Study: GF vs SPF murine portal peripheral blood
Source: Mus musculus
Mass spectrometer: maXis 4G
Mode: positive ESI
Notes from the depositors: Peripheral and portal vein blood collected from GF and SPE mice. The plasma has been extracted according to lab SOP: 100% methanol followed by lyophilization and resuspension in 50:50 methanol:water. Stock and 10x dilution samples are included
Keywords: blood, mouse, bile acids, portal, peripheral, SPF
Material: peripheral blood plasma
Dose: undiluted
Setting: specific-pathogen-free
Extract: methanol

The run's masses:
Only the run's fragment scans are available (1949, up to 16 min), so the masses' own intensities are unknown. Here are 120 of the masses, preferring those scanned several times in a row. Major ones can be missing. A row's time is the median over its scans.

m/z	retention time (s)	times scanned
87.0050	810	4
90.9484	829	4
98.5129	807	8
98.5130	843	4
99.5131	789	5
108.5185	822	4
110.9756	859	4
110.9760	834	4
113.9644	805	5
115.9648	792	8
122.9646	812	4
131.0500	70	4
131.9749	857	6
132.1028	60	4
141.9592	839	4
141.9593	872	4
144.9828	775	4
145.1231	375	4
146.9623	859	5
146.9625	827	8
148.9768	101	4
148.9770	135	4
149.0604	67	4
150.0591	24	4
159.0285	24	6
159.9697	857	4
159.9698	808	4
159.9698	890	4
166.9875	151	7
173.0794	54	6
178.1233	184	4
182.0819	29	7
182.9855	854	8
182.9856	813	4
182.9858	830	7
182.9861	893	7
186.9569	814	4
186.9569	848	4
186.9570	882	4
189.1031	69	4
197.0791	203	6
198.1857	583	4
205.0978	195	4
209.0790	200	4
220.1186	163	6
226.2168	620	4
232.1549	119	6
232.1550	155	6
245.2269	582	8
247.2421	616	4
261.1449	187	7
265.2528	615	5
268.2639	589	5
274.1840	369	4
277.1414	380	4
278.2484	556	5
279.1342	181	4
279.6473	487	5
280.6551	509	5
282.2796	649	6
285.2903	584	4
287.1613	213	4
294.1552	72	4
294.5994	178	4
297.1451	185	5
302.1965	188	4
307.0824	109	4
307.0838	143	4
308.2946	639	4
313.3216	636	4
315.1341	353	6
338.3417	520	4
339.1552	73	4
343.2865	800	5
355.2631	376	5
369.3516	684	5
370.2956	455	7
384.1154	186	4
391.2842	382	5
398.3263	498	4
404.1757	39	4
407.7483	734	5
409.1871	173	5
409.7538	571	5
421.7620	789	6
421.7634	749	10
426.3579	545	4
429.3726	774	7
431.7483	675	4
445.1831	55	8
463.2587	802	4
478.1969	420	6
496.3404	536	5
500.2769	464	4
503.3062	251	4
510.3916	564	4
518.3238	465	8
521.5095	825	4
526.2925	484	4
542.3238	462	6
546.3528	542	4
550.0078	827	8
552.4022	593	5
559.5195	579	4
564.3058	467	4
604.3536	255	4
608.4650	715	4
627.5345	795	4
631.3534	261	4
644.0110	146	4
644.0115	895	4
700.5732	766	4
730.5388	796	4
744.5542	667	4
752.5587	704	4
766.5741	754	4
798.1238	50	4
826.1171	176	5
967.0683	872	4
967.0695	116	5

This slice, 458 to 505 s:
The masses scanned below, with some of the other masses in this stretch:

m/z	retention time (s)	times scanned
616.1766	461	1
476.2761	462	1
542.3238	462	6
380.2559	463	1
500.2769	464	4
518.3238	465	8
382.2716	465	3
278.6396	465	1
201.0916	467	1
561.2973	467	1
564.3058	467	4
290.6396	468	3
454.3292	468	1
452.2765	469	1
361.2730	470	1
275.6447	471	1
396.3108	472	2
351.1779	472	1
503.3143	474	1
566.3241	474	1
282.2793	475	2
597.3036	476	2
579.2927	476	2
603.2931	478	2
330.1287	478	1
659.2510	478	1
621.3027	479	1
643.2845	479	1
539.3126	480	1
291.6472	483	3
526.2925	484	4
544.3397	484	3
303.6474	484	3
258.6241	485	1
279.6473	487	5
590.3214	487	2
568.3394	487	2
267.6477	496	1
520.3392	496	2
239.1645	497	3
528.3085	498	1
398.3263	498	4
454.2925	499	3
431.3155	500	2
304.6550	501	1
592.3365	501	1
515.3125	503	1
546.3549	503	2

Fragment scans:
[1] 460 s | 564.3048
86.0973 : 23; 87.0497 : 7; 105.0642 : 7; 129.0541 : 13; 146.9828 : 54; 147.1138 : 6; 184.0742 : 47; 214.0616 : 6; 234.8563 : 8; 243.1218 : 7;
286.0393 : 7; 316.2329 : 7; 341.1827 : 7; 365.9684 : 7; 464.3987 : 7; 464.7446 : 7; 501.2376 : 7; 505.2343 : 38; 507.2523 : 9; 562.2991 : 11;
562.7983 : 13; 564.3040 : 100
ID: Losses from the precursor: C3H9N to 505.2343. Fragments with one fitting formula: 147.1138 C6H15N2O2+, 86.0973 C5H12N+. No formula scored well. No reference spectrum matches.

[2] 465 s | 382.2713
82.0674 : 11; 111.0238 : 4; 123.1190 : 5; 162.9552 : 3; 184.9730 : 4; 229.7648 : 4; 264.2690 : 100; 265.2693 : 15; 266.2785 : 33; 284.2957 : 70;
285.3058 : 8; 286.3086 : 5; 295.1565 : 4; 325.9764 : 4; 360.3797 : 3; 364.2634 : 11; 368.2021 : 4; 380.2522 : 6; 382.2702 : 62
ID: Losses from the precursor: H2O to 364.2634, H3PO4 to 284.2957. No formula scored well. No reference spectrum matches.

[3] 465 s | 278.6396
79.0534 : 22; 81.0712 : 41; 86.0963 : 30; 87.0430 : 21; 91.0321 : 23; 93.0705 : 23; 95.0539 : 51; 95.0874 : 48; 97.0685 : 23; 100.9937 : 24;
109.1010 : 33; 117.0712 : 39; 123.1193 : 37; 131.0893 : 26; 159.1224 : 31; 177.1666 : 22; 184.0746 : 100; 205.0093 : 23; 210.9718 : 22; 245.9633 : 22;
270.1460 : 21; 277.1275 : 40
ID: No formula scored well. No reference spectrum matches.

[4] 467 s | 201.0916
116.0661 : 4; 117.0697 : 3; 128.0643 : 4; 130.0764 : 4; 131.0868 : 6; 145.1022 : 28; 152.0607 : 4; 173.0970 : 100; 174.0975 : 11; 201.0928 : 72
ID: Best ion formula, uncertain: C13H13O2+. A better scan would help confirm this.
Assigned peaks: 131.0868 C10H11+ (loss of C3H2O2); 145.1022 C11H13+ (loss of C2O2); 173.0970 C12H13O+ (loss of CO); 201.0928 precursor

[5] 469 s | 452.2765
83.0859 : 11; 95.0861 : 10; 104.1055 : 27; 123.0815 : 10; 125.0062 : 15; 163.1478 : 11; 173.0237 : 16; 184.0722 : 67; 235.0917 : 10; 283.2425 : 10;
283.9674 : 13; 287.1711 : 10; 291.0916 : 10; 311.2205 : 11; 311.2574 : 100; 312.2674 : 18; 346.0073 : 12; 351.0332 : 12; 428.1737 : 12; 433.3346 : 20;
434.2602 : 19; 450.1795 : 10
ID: The ion is C21H43NO7P+. A better scan would help confirm this.

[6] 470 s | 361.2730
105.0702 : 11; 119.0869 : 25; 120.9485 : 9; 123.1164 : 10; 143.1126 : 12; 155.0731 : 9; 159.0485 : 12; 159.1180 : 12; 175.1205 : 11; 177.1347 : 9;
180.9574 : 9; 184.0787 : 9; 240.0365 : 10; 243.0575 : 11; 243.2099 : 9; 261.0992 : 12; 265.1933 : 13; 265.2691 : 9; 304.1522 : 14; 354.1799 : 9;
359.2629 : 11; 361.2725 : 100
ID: Fragments with one fitting formula: 159.1180 C12H15+, 119.0869 C9H11+, 105.0702 C8H9+. No formula scored well. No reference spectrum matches.

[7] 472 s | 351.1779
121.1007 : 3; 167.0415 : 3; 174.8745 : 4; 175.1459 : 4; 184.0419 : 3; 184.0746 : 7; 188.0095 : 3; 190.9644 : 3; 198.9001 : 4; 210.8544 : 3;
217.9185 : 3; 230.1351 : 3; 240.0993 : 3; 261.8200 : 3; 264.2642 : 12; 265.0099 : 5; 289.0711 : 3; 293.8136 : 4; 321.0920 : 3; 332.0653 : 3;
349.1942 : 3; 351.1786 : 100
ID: Losses from the precursor: C6H8O6 to 175.1459. No formula scored well. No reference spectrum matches.

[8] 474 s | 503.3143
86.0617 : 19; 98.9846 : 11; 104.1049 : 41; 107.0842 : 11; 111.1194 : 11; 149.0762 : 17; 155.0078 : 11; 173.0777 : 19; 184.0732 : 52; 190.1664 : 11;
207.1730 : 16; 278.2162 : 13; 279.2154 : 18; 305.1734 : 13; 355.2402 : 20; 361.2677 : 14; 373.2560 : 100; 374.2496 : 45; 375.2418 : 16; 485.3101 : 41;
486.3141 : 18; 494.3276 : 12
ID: No formula scored well. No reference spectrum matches.

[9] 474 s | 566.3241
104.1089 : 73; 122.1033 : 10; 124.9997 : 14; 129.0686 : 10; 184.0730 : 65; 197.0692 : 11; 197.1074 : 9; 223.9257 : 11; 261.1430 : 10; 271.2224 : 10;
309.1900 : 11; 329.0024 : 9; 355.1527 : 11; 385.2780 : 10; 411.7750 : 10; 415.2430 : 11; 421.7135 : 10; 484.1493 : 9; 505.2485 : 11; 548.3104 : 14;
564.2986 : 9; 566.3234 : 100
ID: Best ion formula, uncertain: C28H50NNaO7P+. Another ion of the same compound would help confirm this.

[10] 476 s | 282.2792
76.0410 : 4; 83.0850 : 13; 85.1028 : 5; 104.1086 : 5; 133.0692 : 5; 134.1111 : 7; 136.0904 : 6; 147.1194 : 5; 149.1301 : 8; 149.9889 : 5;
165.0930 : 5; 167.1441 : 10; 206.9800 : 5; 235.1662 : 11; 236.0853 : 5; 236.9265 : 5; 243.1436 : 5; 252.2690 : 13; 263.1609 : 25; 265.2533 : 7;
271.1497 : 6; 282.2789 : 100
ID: Losses from the precursor: NH3 to 265.2533, CH2O to 252.2690. Fragments with one fitting formula: 167.1441 C11H19O+. No formula scored well. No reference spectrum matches.

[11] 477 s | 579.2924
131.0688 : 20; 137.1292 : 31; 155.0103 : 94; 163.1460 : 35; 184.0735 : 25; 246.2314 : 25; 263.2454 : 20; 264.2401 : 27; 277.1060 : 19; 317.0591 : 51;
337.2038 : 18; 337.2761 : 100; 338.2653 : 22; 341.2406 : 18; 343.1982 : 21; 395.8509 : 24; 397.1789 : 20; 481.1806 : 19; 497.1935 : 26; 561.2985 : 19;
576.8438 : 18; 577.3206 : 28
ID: The ion is C27H48O11P+. Another ion of the same compound would help confirm this.

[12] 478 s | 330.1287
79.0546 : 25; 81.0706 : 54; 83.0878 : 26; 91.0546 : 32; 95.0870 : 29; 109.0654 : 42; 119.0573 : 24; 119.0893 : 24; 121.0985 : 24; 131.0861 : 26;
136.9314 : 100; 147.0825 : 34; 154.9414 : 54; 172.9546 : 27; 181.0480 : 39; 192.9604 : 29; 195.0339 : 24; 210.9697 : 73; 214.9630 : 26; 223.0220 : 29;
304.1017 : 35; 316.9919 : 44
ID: Fragments with one fitting formula: 131.0861 C10H11+, 109.0654 C7H9O+, 91.0546 C7H7+, 81.0706 C6H9+, 79.0546 C6H7+. No formula scored well. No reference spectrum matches.

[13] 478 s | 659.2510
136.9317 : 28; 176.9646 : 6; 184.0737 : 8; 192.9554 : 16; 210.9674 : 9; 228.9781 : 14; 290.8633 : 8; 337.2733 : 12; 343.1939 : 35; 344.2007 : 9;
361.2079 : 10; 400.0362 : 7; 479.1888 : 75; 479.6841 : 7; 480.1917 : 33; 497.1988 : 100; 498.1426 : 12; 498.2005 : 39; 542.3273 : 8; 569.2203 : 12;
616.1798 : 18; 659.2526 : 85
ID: Losses from the precursor: C6H10O5 to 497.1988, C6H12O6 to 479.1888. No formula scored well. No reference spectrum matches.

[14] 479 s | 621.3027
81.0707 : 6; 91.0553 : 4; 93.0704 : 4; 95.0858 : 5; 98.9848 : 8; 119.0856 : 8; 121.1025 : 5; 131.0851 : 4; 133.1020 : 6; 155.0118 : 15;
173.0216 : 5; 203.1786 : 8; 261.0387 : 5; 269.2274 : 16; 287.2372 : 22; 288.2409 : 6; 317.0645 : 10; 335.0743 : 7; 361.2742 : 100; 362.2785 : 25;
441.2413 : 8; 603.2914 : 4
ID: Probably LPI 20:4, C29H49O12P, as [M+H]+.
Assigned peaks: 81.0707 C6H9+; 91.0553 C7H7+; 93.0704 C7H9+; 95.0858 C7H11+; 98.9848 H4O4P+; 119.0856 C9H11+; 121.1025 C9H13+; 133.1020 C10H13+; 155.0118 C3H8O5P+; 173.0216 C3H10O6P+; 261.0387 C6H14O9P+; 269.2274 C20H29+; 287.2372 C20H31O+; 317.0645 C9H18O10P+; 335.0743 C9H20O11P+; 361.2742 C23H37O3+; 441.2413 C23H38O6P+

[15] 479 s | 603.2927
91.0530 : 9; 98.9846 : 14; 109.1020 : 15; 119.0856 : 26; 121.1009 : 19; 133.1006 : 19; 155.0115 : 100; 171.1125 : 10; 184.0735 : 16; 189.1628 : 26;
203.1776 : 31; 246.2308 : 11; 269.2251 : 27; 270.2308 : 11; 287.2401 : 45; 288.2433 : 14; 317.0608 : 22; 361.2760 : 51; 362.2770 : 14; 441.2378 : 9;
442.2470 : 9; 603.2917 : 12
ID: Elutes with scan 14, and the two masses fit one molecule, C29H49O12P, as [M+H]+ there and [M+H-H2O]+ here. A weak lead: LPI 20:4, C29H49O12P, [M+H-H2O]+. Another ion of the same compound would help confirm this.
Assigned peaks: 98.9846 H4O4P+; 109.1020 C8H13+; 119.0856 C9H11+; 121.1009 C9H13+; 155.0115 C3H8O5P+; 361.2760 C23H37O3+; 603.2917 precursor

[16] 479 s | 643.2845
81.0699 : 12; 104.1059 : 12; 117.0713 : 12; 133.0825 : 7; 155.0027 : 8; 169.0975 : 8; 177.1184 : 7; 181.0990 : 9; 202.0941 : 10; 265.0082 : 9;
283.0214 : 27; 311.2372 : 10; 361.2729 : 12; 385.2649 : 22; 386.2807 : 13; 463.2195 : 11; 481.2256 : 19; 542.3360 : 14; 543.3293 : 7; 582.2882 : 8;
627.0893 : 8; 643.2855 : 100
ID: Comes out with scan 14, and together they fit one molecule, C29H49O12P, as [M+H]+ there and [M+Na]+ here. From this scan alone: Fragments with one fitting formula: 81.0699 C6H9+. No formula scored well. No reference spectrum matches.

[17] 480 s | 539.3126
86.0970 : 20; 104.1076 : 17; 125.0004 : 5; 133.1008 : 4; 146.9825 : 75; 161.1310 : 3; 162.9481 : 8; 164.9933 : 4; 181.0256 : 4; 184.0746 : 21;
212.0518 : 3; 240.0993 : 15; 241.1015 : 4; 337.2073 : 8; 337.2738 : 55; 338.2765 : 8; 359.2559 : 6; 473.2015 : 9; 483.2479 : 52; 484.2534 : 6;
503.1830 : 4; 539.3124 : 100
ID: Fragments with one fitting formula: 104.1076 C5H14NO+, 86.0970 C5H12N+. No formula scored well. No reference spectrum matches.

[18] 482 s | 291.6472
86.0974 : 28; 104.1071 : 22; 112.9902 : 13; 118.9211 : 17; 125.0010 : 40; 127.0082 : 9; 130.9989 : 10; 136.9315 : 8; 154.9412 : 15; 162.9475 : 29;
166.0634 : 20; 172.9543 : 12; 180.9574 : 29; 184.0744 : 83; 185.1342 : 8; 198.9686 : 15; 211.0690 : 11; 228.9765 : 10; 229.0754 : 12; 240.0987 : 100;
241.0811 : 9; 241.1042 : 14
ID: Fragments with one fitting formula: 86.0974 C5H12N+. No formula scored well. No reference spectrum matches.

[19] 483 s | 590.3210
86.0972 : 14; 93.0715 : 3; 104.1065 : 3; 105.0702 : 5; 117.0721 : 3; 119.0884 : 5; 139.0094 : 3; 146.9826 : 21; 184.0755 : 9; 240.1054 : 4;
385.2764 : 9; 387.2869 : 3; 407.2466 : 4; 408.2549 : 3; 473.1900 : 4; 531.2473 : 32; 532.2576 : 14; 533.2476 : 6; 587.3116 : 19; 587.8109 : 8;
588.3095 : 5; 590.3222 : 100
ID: Best ion formula, uncertain: C30H50NNaO7P+.

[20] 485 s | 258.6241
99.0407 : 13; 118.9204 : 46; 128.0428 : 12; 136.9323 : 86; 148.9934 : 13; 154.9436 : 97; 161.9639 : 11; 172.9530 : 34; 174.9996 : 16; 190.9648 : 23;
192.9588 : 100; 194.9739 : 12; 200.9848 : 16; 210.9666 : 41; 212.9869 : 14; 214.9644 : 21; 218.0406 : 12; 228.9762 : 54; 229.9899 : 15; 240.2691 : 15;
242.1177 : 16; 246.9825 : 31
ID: Likely inorganic or metal-containing ion.

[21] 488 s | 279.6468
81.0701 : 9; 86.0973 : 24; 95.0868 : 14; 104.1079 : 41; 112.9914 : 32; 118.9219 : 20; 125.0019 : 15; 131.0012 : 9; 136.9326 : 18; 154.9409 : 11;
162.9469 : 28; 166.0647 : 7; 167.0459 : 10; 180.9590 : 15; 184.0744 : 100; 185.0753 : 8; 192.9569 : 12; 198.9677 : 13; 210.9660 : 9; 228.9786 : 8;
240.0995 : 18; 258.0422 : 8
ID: No formula scored well. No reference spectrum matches.

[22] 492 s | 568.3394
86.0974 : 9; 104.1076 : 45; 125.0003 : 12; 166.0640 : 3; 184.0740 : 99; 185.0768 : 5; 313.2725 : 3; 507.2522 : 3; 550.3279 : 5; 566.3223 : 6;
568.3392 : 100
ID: Lipid: LPC 22:6 (C30H50NO7P, [M+H]+).
Assigned peaks: 86.0974 C5H12N+; 104.1076 C5H14NO+; 125.0003 C2H6O4P+; 184.0740 C5H15NO4P+; 568.3392 precursor

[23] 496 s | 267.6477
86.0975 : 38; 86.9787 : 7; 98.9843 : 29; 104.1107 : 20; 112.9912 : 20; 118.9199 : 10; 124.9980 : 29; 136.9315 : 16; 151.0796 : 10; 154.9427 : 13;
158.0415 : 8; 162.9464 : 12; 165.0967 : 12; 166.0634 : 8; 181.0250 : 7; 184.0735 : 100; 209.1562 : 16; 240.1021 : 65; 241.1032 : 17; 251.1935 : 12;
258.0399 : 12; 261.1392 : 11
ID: No formula scored well. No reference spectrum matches.

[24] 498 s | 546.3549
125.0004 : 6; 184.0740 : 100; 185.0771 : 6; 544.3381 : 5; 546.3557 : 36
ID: Lipid: LPC 20:3 (C28H52NO7P, [M+H]+).
Assigned peaks: 125.0004 C2H6O4P+; 184.0740 C5H15NO4P+; 546.3557 precursor

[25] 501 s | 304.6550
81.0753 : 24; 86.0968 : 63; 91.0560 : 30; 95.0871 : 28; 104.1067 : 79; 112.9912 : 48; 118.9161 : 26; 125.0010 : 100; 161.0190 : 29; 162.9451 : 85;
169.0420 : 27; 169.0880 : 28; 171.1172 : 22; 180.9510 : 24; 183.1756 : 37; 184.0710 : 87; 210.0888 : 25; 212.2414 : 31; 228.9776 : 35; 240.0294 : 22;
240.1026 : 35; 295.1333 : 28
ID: Fragments with one fitting formula: 86.0968 C5H12N+. No formula scored well. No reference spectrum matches.

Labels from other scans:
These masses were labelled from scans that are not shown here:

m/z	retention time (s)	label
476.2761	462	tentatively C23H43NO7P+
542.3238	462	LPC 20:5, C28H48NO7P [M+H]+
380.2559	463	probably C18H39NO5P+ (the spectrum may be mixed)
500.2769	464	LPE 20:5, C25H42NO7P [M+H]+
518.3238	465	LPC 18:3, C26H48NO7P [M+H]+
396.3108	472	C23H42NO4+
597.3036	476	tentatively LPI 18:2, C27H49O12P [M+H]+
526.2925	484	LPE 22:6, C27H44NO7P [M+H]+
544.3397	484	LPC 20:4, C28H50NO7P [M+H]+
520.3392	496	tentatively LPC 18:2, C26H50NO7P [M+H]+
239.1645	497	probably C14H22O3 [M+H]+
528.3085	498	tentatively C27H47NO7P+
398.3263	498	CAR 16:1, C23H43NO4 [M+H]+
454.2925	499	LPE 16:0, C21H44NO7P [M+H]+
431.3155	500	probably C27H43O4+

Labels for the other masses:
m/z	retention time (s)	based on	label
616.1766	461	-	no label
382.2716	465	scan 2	no label
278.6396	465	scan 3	no label
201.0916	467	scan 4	tentatively C13H13O2+
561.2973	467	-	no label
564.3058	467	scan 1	no label
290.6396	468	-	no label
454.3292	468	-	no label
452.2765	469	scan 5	probably C21H43NO7P+
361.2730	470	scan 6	no label
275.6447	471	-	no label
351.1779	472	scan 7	no label
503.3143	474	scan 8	no label
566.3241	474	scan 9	tentatively C28H50NNaO7P+
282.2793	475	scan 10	no label
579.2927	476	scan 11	probably C27H48O11P+
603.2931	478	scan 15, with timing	probably [M+H-H2O]+ of the molecule that gives 621.3027 (likely LPI 20:4)
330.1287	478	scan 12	no label
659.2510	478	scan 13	no label
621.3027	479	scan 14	likely LPI 20:4, C29H49O12P [M+H]+
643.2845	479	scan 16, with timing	probably [M+Na]+ of the molecule that gives 621.3027 (likely LPI 20:4)
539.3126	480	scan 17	no label
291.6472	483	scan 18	no label
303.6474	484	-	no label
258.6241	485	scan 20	probably an inorganic or metal-containing ion
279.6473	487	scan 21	no label
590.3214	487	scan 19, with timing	probably [M+Na]+ of the molecule that gives 568.3394 (LPC 22:6)
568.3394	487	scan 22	LPC 22:6, C30H50NO7P [M+H]+
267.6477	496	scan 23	no label
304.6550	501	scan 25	no label
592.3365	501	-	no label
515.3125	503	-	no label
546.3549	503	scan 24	LPC 20:3, C28H52NO7P [M+H]+

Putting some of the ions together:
- At 479 s, 3 masses probably come from one molecule, likely LPI 20:4 (C29H49O12P): 621.3027 [M+H]+, 643.2845 [M+Na]+ and 603.2931 [M+H-H2O]+.
- At 487 s, 2 masses probably come from one molecule, LPC 22:6 (C30H50NO7P): 568.3394 [M+H]+ and 590.3214 [M+Na]+.